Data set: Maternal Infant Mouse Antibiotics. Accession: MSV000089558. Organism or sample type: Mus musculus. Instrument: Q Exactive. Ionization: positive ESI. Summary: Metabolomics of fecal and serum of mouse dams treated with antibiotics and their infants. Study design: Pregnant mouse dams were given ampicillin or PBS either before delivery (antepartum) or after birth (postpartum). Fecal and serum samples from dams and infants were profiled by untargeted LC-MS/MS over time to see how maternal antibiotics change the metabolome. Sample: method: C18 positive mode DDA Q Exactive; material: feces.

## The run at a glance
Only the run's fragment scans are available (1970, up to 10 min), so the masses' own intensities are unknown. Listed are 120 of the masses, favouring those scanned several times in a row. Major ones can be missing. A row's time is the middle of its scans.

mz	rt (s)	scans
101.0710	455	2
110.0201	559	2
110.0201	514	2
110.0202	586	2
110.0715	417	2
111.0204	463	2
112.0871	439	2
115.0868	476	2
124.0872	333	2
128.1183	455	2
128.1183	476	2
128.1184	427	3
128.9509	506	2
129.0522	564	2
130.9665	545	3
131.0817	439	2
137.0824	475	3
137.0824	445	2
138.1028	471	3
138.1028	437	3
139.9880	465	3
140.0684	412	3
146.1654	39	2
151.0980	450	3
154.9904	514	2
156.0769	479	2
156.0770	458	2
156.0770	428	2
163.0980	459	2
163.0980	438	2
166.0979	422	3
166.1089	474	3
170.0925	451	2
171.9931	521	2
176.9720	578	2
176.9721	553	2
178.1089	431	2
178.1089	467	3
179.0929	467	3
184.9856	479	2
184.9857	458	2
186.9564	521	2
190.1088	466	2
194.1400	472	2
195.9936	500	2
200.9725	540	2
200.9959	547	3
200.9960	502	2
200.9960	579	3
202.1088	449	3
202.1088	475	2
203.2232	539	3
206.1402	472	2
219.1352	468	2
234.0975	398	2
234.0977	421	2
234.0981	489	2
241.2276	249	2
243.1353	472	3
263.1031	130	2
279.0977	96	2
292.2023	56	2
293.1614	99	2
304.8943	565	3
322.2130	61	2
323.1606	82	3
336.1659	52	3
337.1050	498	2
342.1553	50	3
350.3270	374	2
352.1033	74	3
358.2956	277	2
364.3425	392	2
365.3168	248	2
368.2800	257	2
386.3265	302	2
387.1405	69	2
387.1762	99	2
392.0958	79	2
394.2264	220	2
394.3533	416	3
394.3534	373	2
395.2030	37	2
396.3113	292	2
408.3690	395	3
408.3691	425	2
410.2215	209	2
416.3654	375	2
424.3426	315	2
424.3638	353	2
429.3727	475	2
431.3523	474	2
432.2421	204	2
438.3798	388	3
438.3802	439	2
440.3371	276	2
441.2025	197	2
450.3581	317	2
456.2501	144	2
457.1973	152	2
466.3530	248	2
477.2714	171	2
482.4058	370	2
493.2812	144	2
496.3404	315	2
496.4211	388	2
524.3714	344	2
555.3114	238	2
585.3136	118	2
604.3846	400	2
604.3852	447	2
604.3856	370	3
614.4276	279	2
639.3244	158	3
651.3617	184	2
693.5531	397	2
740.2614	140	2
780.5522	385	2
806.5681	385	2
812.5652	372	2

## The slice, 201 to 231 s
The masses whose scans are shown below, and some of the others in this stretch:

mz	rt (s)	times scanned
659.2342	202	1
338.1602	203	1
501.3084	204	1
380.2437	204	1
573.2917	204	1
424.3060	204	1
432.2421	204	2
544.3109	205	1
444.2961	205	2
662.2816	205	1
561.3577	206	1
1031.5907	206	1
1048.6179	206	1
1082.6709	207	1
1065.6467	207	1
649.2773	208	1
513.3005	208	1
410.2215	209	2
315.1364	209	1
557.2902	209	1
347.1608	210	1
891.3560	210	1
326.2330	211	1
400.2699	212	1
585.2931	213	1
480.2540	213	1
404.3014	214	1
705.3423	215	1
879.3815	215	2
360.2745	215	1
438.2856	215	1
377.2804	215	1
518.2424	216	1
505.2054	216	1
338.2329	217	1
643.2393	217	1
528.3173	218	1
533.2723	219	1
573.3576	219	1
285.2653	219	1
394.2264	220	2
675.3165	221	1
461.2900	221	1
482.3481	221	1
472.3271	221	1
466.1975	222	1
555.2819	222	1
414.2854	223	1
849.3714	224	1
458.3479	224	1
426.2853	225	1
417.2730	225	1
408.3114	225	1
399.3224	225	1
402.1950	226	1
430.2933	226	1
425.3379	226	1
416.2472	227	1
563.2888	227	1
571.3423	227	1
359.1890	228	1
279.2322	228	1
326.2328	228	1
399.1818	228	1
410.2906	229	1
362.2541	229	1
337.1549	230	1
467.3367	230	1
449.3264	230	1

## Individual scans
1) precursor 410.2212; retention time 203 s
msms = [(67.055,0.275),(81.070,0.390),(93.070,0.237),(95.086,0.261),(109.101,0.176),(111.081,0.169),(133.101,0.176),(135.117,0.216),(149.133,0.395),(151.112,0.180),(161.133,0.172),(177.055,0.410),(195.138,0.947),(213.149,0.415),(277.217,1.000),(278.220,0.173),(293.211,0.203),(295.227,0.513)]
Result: Tentative composition C18H36NO7S+. This scan alone may not settle the call. Estimated probability 0.87.
Fragment ions: 67.055 = C5H7+; 81.070 = C6H9+; 93.070 = C7H9+; 95.086 = C7H11+; 109.101 = C8H13+; 111.081 = C7H11O+; 133.101 = C10H13+; 135.117 = C10H15+; 149.133 = C11H17+; 151.112 = C10H15O+; 161.133 = C12H17+; 177.055 = C10H9O3+; 195.138 = C12H19O2+; 213.149 = C12H21O3+

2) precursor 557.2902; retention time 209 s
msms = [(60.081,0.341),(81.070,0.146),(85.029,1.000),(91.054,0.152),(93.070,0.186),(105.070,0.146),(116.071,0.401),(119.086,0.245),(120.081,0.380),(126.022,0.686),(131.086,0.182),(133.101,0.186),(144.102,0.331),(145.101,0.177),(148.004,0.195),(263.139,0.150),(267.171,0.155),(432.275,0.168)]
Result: Tentative composition C27H45N2O8S+. Estimated probability 0.69.
Chance of each structure for C27H44N2O8S [M+H]+: C[N+](C)(C)CC(CC(=O)[O-])OC(=O)CCCCC=CCC=CCC=CCC=CCC(=O)NCCS(=O)(=O)O (in silico): 12%; not listed: 88%
Fragment ions: 60.081 = C3H10N+; 81.070 = C6H9+; 85.029 = C4H5O2+; 91.054 = C7H7+; 93.070 = C7H9+; 105.070 = C8H9+; 116.071 = C5H10NO2+; 119.086 = C9H11+; 120.081 = C8H10N+; 126.022 = C2H8NO3S+; 131.086 = C10H11+; 133.101 = C10H13+; 144.102 = C7H14NO2+; 145.101 = C11H13+; 263.139 = C14H19N2O3+; 267.171 = C14H23N2O3+; 432.275 = C25H38NO5+

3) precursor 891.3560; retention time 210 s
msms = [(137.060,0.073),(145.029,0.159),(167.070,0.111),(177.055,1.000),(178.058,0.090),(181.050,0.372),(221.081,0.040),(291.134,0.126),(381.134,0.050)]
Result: By mass alone: 167.070 C9H11O3+, 137.060 C8H9O2+. Formula: undetermined. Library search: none.

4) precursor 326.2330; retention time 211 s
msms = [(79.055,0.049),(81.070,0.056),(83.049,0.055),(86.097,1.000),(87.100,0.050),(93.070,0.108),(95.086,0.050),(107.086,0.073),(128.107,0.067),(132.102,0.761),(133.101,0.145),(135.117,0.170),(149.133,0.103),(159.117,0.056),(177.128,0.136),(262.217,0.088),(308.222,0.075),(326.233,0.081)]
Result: Level 3: related to the [M+H]+ ion of 3-hydroxylauroyl leucine, CCCCCCCCCC(O)CC(=O)NC(CC(C)C)C(=O)O, with -H4 (-4.0313 Da). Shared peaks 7, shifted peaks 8. Ion C18H32NO4+, neutral C18H31NO4. Suggests four fewer hydrogens (two more double bonds or rings). The scaffold is a hypothesis.
Fragment ions: 79.055 = C6H7+; 81.070 = C6H9+; 86.097 = C5H12N+; 93.070 = C7H9+; 95.086 = C7H11+; 107.086 = C8H11+; 132.102 = C6H14NO2+; 159.117 = C12H15+; 177.128 = C12H17O+; 262.217 = C17H28NO+ (loss of CH2O2 + H2O); 308.222 = C18H30NO3+ (loss of H2O); 326.233 = C18H32NO4+ precursor

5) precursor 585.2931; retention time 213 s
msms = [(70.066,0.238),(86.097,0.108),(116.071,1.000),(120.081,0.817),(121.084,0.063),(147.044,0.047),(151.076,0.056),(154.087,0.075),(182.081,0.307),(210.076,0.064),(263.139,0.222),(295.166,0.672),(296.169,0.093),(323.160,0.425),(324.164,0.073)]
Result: Likely formula C30H40N4O8 ([M+H]+, ion C30H41N4O8+). Estimated probability 0.86. Likely class: Carboxylic acids and derivatives.
Fragment ions: 70.066 = C4H8N+; 86.097 = C5H12N+; 116.071 = C5H10NO2+; 120.081 = C8H10N+; 147.044 = C9H7O2+; 151.076 = C9H11O2+; 154.087 = C8H12NO2+; 182.081 = C9H12NO3+; 210.076 = C10H12NO4+; 263.139 = C14H19N2O3+; 295.166 = C15H23N2O4+; 323.160 = C16H23N2O5+

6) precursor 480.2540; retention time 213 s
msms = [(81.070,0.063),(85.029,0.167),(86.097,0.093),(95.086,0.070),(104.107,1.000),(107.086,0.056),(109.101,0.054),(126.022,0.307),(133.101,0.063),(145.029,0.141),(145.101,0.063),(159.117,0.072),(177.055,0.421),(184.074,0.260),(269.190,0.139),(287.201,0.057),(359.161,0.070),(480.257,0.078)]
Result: By mass alone: 159.117 C12H15+, 145.101 C11H13+, 133.101 C10H13+, 109.101 C8H13+, 107.086 C8H11+, 104.107 C5H14NO+, 95.086 C7H11+, 86.097 C5H12N+, 85.029 C4H5O2+, 81.070 C6H9+. Commonly read as 104.107 (choline), though other structures fit. Formula: undetermined. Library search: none.

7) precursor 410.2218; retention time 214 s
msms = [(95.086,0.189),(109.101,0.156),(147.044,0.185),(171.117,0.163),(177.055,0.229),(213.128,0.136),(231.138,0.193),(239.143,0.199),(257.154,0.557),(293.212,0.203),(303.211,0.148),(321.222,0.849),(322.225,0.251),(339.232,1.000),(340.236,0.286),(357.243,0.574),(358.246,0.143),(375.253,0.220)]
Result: Tentative composition C18H36NO7S+. This scan alone may not settle the call.

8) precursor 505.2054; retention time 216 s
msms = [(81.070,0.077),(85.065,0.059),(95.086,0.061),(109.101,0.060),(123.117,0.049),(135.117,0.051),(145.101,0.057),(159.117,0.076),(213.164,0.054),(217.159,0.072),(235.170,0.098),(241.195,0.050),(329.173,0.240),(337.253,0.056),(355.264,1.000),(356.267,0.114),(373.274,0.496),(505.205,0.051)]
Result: The ion is C24H34NaO10+. Another ion of the same compound would help confirm this. Some main peaks are unassigned, so the spectrum may be mixed.

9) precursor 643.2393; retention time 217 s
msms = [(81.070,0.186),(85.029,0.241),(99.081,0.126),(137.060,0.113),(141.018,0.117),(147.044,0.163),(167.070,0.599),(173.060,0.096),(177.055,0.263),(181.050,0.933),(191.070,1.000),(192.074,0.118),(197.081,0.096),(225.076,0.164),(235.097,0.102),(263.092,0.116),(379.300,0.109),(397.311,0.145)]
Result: Likely formula C33H38O13 ([M+H]+, ion C33H39O13+). Estimated probability 0.85.
Fragment ions: 81.070 = C6H9+; 85.029 = C4H5O2+; 99.081 = C6H11O+; 137.060 = C8H9O2+; 141.018 = C6H5O4+; 147.044 = C9H7O2+; 167.070 = C9H11O3+; 173.060 = C11H9O2+; 177.055 = C10H9O3+; 181.050 = C9H9O4+; 191.070 = C11H11O3+; 197.081 = C10H13O4+; 225.076 = C11H13O5+; 235.097 = C13H15O4+; 263.092 = C14H15O5+

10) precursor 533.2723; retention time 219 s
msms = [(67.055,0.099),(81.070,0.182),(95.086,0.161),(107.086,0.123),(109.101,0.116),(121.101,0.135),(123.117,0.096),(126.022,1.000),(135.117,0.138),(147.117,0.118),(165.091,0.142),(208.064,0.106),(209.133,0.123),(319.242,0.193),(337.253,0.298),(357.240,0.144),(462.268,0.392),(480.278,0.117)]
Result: Likely formula C27H42O9 ([M+Na]+, ion C27H42NaO9+). Another ion of the same compound would help confirm this. Estimated probability 0.89.
Fragment ions: 67.055 = C5H7+; 81.070 = C6H9+; 95.086 = C7H11+; 107.086 = C8H11+; 109.101 = C8H13+; 121.101 = C9H13+; 123.117 = C9H15+; 135.117 = C10H15+; 147.117 = C11H15+; 165.091 = C10H13O2+; 209.133 = C16H17+; 319.242 = C24H31+; 337.253 = C24H33O+; 357.240 = C21H34NaO3+

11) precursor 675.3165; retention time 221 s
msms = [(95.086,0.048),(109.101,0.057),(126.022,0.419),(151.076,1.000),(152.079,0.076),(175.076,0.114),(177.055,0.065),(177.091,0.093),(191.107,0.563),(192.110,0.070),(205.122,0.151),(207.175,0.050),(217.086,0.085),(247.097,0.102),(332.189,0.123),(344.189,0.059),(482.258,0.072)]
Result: By mass alone: 151.076 C9H11O2+, 109.101 C8H13+. Formula: undetermined. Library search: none.

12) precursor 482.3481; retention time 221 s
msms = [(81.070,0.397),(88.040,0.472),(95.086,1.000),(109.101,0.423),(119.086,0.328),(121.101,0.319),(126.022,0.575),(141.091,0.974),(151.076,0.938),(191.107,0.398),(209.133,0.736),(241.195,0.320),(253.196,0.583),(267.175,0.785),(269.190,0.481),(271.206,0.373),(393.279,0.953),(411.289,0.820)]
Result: The ion is C27H48NO6+. Estimated probability 0.98.
Fragment ions: 81.070 = C6H9+; 95.086 = C7H11+; 109.101 = C8H13+; 119.086 = C9H11+; 121.101 = C9H13+; 141.091 = C8H13O2+; 151.076 = C9H11O2+; 191.107 = C12H15O2+; 209.133 = C16H17+; 241.195 = C18H25+; 253.196 = C19H25+; 393.279 = C27H37O2+; 411.289 = C27H39O3+

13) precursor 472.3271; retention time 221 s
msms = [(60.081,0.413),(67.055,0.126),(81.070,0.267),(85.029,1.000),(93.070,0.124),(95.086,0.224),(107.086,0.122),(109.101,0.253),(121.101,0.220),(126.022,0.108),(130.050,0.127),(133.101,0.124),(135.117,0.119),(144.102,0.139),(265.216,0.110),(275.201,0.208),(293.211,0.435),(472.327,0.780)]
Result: Likely formula C25H45NO7 ([M+H]+, ion C25H46NO7+). Estimated probability 0.85.
Fragment ions: 60.081 = C3H10N+; 67.055 = C5H7+; 81.070 = C6H9+; 85.029 = C4H5O2+; 93.070 = C7H9+; 95.086 = C7H11+; 107.086 = C8H11+; 109.101 = C8H13+; 121.101 = C9H13+; 130.050 = C5H8NO3+; 133.101 = C10H13+; 135.117 = C10H15+; 144.102 = C7H14NO2+; 265.216 = C17H29O2+; 293.211 = C18H29O3+; 472.327 = C25H46NO7+ precursor

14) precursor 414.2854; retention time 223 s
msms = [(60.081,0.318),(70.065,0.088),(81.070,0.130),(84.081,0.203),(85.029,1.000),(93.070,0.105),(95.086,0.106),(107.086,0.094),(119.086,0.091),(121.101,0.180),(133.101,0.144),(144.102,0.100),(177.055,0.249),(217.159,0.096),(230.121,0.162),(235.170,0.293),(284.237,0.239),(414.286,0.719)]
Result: [M+H]+ of CAR 15:2;O2, C22H39NO6 (rule-based lipid annotation).
Fragment ions: 60.081 = C3H10N+; 70.065 = C4H8N+; 81.070 = C6H9+; 84.081 = C5H10N+; 85.029 = C4H5O2+; 93.070 = C7H9+; 95.086 = C7H11+; 107.086 = C8H11+; 119.086 = C9H11+; 121.101 = C9H13+; 133.101 = C10H13+; 144.102 = C7H14NO2+; 177.055 = C10H9O3+; 217.159 = C15H21O+; 235.170 = C15H23O2+; 284.237 = C20H30N+; 414.286 = C22H40NO6+ precursor

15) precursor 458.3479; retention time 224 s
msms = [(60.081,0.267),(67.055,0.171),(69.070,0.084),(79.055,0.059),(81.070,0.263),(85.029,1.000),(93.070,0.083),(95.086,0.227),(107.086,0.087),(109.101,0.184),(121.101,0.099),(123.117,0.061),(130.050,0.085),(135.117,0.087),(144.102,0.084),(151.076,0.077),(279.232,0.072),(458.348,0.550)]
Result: Fragments are those of a acylcarnitine. Mass fits CAR 18:1;O2, C25H47NO6, as [M+H]+.
Fragment ions: 60.081 = C3H10N+; 67.055 = C5H7+; 69.070 = C5H9+; 79.055 = C6H7+; 81.070 = C6H9+; 85.029 = C4H5O2+; 93.070 = C7H9+; 95.086 = C7H11+; 107.086 = C8H11+; 109.101 = C8H13+; 121.101 = C9H13+; 123.117 = C9H15+; 130.050 = C5H8NO3+; 135.117 = C10H15+; 144.102 = C7H14NO2+; 151.076 = C9H11O2+; 279.232 = C18H31O2+; 458.348 = C25H48NO6+ precursor

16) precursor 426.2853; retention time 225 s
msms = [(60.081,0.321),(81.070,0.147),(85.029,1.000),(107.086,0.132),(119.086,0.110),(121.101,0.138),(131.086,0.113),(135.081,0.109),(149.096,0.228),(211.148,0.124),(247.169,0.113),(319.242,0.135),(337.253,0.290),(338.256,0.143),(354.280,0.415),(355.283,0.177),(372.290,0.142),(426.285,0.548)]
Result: acylcarnitine; CAR 16:3;O2; C23H39NO6; [M+H]+.
Fragment ions: 60.081 = C3H10N+; 81.070 = C6H9+; 85.029 = C4H5O2+; 107.086 = C8H11+; 119.086 = C9H11+; 121.101 = C9H13+; 131.086 = C10H11+; 135.081 = C9H11O+; 149.096 = C10H13O+; 211.148 = C16H19+; 247.169 = C16H23O2+; 426.285 = C23H40NO6+ precursor

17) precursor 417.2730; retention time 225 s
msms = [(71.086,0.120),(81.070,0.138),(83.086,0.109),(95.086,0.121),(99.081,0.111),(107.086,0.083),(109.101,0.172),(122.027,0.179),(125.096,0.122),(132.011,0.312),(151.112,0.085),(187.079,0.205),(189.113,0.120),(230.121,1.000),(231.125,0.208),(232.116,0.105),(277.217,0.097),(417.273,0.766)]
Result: Tentative composition C22H38N2NaO4+. Another ion of the same compound would help confirm this.

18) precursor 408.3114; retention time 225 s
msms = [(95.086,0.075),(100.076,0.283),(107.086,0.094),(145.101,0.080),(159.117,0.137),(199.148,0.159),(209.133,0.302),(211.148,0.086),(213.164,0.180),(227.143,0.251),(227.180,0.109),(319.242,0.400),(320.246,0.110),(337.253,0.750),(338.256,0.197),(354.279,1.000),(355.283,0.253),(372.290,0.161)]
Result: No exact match. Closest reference: glycocholic acid, CC(CCC(=O)NCC(=O)O)C1CCC2C3C(O)CC4CC(O)CCC4(C)C3CC(O)C12C ([M+H]+ 466.3163), shifted by -58.0055 (-C2H2O2). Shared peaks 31, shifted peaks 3. So [M+H]+ of C24H41NO4. The formula is firmer than the structure.
Fragment ions: 100.076 = C5H10NO+; 107.086 = C8H11+; 145.101 = C11H13+; 159.117 = C12H15+; 199.148 = C15H19+; 209.133 = C16H17+; 211.148 = C16H19+; 213.164 = C16H21+; 319.242 = C24H31+; 337.253 = C24H33O+; 354.279 = C24H36NO+ (loss of 3 H2O); 372.290 = C24H38NO2+ (loss of 2 H2O)

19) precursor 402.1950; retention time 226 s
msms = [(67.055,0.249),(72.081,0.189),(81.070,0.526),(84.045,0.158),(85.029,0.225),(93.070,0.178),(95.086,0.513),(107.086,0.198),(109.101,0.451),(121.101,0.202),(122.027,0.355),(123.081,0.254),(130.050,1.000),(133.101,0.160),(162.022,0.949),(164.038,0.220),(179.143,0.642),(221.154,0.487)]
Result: The ion is C19H32NO6S+. Estimated probability 0.95.
Fragment ions: 67.055 = C5H7+; 72.081 = C4H10N+; 81.070 = C6H9+; 84.045 = C4H6NO+; 85.029 = C4H5O2+; 93.070 = C7H9+; 95.086 = C7H11+; 107.086 = C8H11+; 109.101 = C8H13+; 121.101 = C9H13+; 122.027 = C3H8NO2S+; 123.081 = C8H11O+; 130.050 = C5H8NO3+; 133.101 = C10H13+; 162.022 = C5H8NO3S+; 164.038 = C5H10NO3S+; 179.143 = C12H19O+; 221.154 = C14H21O2+

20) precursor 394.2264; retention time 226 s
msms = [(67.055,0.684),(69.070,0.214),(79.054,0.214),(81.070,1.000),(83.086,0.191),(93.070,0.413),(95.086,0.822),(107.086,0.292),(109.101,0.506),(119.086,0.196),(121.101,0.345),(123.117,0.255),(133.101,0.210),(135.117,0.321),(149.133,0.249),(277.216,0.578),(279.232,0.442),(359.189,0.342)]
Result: Likely formula C18H32O6S ([M+NH4]+, ion C18H36NO6S+). Estimated probability 0.91.
Fragment ions: 67.055 = C5H7+; 69.070 = C5H9+; 79.054 = C6H7+; 81.070 = C6H9+; 83.086 = C6H11+; 93.070 = C7H9+; 95.086 = C7H11+; 107.086 = C8H11+; 109.101 = C8H13+; 119.086 = C9H11+; 121.101 = C9H13+; 123.117 = C9H15+; 133.101 = C10H13+; 135.117 = C10H15+; 149.133 = C11H17+; 359.189 = C18H31O5S+ (loss of H2O + NH3)

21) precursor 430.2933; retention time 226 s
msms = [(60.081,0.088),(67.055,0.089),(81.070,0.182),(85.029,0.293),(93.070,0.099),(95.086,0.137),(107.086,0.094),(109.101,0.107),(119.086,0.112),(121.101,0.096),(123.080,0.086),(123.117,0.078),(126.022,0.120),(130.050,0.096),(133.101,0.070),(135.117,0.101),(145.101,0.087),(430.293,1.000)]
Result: Comes out with scan 18, and the two masses fit one molecule, C24H41NO4, as [M+H]+ there and [M+Na]+ here. The ion is then C24H41NNaO4+.
Fragment ions: 60.081 = C3H10N+; 67.055 = C5H7+; 81.070 = C6H9+; 85.029 = C4H5O2+; 93.070 = C7H9+; 95.086 = C7H11+; 107.086 = C8H11+; 109.101 = C8H13+; 119.086 = C9H11+; 121.101 = C9H13+; 123.080 = C8H11O+; 123.117 = C9H15+; 130.050 = C5H8NO3+; 133.101 = C10H13+; 135.117 = C10H15+; 145.101 = C11H13+; 430.293 = C24H41NNaO4+ precursor

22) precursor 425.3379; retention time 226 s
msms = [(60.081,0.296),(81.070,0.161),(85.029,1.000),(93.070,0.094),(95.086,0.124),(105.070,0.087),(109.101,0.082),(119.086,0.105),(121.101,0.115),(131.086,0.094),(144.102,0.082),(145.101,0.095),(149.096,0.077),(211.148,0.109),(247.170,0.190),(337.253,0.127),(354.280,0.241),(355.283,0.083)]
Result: Appears at about the same time as scan 18, and the two masses fit one molecule, C24H41NO4, as [M+H]+ there and [M+NH4]+ here. That would make the ion C24H45N2O4+.
Fragment ions: 60.081 = C3H10N+; 81.070 = C6H9+; 85.029 = C4H5O2+; 93.070 = C7H9+; 95.086 = C7H11+; 105.070 = C8H9+; 109.101 = C8H13+; 119.086 = C9H11+; 121.101 = C9H13+; 131.086 = C10H11+; 144.102 = C7H14NO2+; 145.101 = C11H13+; 149.096 = C10H13O+; 211.148 = C16H19+; 354.280 = C24H36NO+

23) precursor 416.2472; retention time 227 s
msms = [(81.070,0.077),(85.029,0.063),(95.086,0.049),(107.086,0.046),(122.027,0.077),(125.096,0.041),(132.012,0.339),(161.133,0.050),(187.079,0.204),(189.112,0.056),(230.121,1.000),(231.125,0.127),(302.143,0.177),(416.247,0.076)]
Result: Candidate ion formulas, none certain: C21H38NO5S+ 0.88. Top candidate: [M+H]+ of C21H37NO5S. Assuming C21H38NO5S+: assigned ions: 302.143 C14H24NO4S+, 230.121 C11H20NO2S+, 189.112 C9H17O4+, 187.079 C9H15O2S+, 161.133 C12H17+, 132.012 C4H6NO2S+, 125.096 C8H13O+, 122.027 C3H8NO2S+, 107.086 C8H11+, 95.086 C7H11+, 85.029 C4H5O2+, 81.070 C6H9+. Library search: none.

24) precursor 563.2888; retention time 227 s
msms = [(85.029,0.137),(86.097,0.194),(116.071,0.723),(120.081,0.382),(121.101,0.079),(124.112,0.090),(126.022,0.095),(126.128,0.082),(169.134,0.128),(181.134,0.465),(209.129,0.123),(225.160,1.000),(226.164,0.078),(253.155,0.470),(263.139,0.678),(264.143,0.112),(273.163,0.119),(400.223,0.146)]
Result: Likely formula C28H42N4O6S ([M+H]+, ion C28H43N4O6S+). This scan alone may not settle the call. Estimated probability 0.76.
Fragment ions: 85.029 = C4H5O2+; 86.097 = C5H12N+; 116.071 = C5H10NO2+; 120.081 = C8H10N+; 121.101 = C9H13+; 124.112 = C8H14N+; 126.022 = C2H8NO3S+; 126.128 = C8H16N+; 169.134 = C9H17N2O+; 181.134 = C10H17N2O+; 209.129 = C11H17N2O2+; 225.160 = C12H21N2O2+; 253.155 = C13H21N2O3+; 263.139 = C14H19N2O3+; 400.223 = C22H30N3O4+

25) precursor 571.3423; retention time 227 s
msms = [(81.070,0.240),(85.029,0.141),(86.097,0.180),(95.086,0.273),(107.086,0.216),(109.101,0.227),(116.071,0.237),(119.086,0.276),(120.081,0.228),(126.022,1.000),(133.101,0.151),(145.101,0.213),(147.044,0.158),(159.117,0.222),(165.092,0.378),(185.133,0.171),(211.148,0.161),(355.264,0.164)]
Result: By mass alone: 165.092 C10H13O2+, 159.117 C12H15+, 145.101 C11H13+, 133.101 C10H13+, 120.081 C8H10N+, 119.086 C9H11+, 116.071 C5H10NO2+, 109.101 C8H13+, 107.086 C8H11+, 95.086 C7H11+, 86.097 C5H12N+, 85.029 C4H5O2+, 81.070 C6H9+. Commonly read as 120.081 (phenylalanine immonium), 86.097 (leucine or isoleucine immonium), though other structures fit. Candidate ion formulas, none certain: C29H51N2O7S+ 0.12. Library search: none.

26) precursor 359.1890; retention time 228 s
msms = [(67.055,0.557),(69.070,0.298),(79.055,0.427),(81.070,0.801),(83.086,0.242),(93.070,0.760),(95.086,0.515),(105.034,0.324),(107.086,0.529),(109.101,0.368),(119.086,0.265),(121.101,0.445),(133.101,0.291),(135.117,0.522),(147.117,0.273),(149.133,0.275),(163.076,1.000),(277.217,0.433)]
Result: By mass alone: 149.133 C11H17+, 147.117 C11H15+, 135.117 C10H15+, 133.101 C10H13+, 121.101 C9H13+, 119.086 C9H11+, 109.101 C8H13+, 107.086 C8H11+, 95.086 C7H11+, 93.070 C7H9+, 83.086 C6H11+, 81.070 C6H9+, 79.055 C6H7+, 69.070 C5H9+, 67.055 C5H7+. Candidate ion formulas, none certain: C21H28ClN2O+ 0.20. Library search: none.

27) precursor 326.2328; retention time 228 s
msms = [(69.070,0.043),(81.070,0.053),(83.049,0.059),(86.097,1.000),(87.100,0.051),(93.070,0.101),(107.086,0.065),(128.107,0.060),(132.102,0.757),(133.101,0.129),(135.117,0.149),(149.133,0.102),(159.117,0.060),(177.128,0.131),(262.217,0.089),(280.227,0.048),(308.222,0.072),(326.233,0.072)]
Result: Likely formula C18H31NO4 ([M+H]+, ion C18H32NO4+). Estimated probability 0.70.
Chance of each structure for C18H31NO4 [M+H]+: N-<9,10-dihydrojasmonoyl>-(S)-isoleucine, CCCCCC1C(=O)CCC1CC(=O)NC(C(=O)O)C(C)CC: 21%; not listed: 79%
Fragment ions: 69.070 = C5H9+; 81.070 = C6H9+; 83.049 = C5H7O+; 86.097 = C5H12N+; 93.070 = C7H9+; 107.086 = C8H11+; 128.107 = C7H14NO+; 132.102 = C6H14NO2+; 133.101 = C10H13+; 135.117 = C10H15+; 149.133 = C11H17+; 159.117 = C12H15+; 177.128 = C12H17O+; 262.217 = C17H28NO+ (loss of CH2O2 + H2O); 280.227 = C17H30NO2+ (loss of CH2O2); 308.222 = C18H30NO3+ (loss of H2O); 326.233 = C18H32NO4+ precursor

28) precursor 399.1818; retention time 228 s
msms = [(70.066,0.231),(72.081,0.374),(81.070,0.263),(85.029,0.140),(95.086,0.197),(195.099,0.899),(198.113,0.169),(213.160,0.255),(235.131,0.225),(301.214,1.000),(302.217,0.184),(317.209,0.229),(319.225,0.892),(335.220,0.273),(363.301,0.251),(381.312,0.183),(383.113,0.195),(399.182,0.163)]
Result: Losses from the precursor: SO3 to 319.225. By mass alone: 95.086 C7H11+, 85.029 C4H5O2+, 81.070 C6H9+, 72.081 C4H10N+, 70.066 C4H8N+. Commonly read as 70.066 (proline immonium), though other structures fit. Formula: undetermined. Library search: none.

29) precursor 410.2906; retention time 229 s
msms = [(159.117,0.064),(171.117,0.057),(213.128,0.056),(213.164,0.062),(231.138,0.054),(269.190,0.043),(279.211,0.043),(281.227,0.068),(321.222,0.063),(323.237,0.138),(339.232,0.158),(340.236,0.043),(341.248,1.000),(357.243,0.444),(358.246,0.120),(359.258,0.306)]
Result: Likely formula C23H36O5 ([M+NH4]+, ion C23H40NO5+).

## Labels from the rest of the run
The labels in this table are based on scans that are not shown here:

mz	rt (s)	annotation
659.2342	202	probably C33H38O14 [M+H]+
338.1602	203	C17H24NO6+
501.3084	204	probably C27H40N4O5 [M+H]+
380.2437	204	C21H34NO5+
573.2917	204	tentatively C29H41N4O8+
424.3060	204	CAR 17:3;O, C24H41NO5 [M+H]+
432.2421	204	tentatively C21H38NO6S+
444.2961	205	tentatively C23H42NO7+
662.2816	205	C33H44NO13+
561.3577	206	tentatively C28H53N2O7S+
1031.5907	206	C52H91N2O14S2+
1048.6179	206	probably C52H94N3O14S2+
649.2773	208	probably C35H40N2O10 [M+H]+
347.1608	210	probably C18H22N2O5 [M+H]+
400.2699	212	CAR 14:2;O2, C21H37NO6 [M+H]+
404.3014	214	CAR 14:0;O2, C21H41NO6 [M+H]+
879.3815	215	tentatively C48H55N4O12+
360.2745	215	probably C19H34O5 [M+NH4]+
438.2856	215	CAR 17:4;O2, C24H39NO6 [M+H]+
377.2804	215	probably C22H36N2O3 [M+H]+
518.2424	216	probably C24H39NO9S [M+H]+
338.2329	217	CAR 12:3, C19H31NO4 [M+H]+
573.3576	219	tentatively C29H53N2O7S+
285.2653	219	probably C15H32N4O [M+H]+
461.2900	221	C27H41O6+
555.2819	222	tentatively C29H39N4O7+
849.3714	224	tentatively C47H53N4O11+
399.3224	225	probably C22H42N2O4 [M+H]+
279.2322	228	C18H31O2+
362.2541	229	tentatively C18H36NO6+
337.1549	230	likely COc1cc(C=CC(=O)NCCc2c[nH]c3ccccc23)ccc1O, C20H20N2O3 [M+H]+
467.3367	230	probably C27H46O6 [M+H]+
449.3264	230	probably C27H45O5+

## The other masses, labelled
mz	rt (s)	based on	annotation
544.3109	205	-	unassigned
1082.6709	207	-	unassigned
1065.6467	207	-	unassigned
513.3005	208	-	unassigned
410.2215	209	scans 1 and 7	tentatively C18H36NO7S+
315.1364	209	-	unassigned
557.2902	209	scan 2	tentatively C27H45N2O8S+
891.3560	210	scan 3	unassigned
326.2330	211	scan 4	probably C18H31NO4 [M+H]+
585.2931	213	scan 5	probably C30H40N4O8 [M+H]+
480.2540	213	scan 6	unassigned
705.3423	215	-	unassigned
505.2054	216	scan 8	probably C24H34NaO10+ (the spectrum may be mixed)
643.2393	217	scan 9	probably C33H38O13 [M+H]+
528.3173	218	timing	probably [M+NH4]+ of the molecule that gives 533.2723 (C27H42O9)
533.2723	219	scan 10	probably C27H42O9 [M+Na]+
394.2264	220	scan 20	probably C18H32O6S [M+NH4]+
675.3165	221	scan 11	unassigned
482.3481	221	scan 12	C27H48NO6+
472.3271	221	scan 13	probably C25H45NO7 [M+H]+
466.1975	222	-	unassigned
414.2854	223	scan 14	CAR 15:2;O2, C22H39NO6 [M+H]+
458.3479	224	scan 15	CAR 18:1;O2, C25H47NO6 [M+H]+
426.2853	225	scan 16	CAR 16:3;O2, C23H39NO6 [M+H]+
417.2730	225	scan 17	tentatively C22H38N2NaO4+
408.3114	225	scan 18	probably C24H41NO4 [M+H]+
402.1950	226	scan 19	C19H32NO6S+
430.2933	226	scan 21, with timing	probably [M+Na]+ of the molecule that gives 408.3114 (C24H41NO4)
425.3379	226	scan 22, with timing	probably [M+NH4]+ of the molecule that gives 408.3114 (C24H41NO4)
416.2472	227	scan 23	unassigned
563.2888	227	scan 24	probably C28H42N4O6S [M+H]+
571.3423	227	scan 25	unassigned
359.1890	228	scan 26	unassigned
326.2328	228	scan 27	probably C18H31NO4 [M+H]+
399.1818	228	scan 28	unassigned
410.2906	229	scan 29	probably C23H36O5 [M+NH4]+

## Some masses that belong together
- At 219 s, 2 masses probably come from one molecule, C27H42O9: 533.2723 [M+Na]+ and 528.3173 [M+NH4]+.
- At 225 s, 3 masses probably come from one molecule, C24H41NO4: 408.3114 [M+H]+, 430.2933 [M+Na]+ and 425.3379 [M+NH4]+.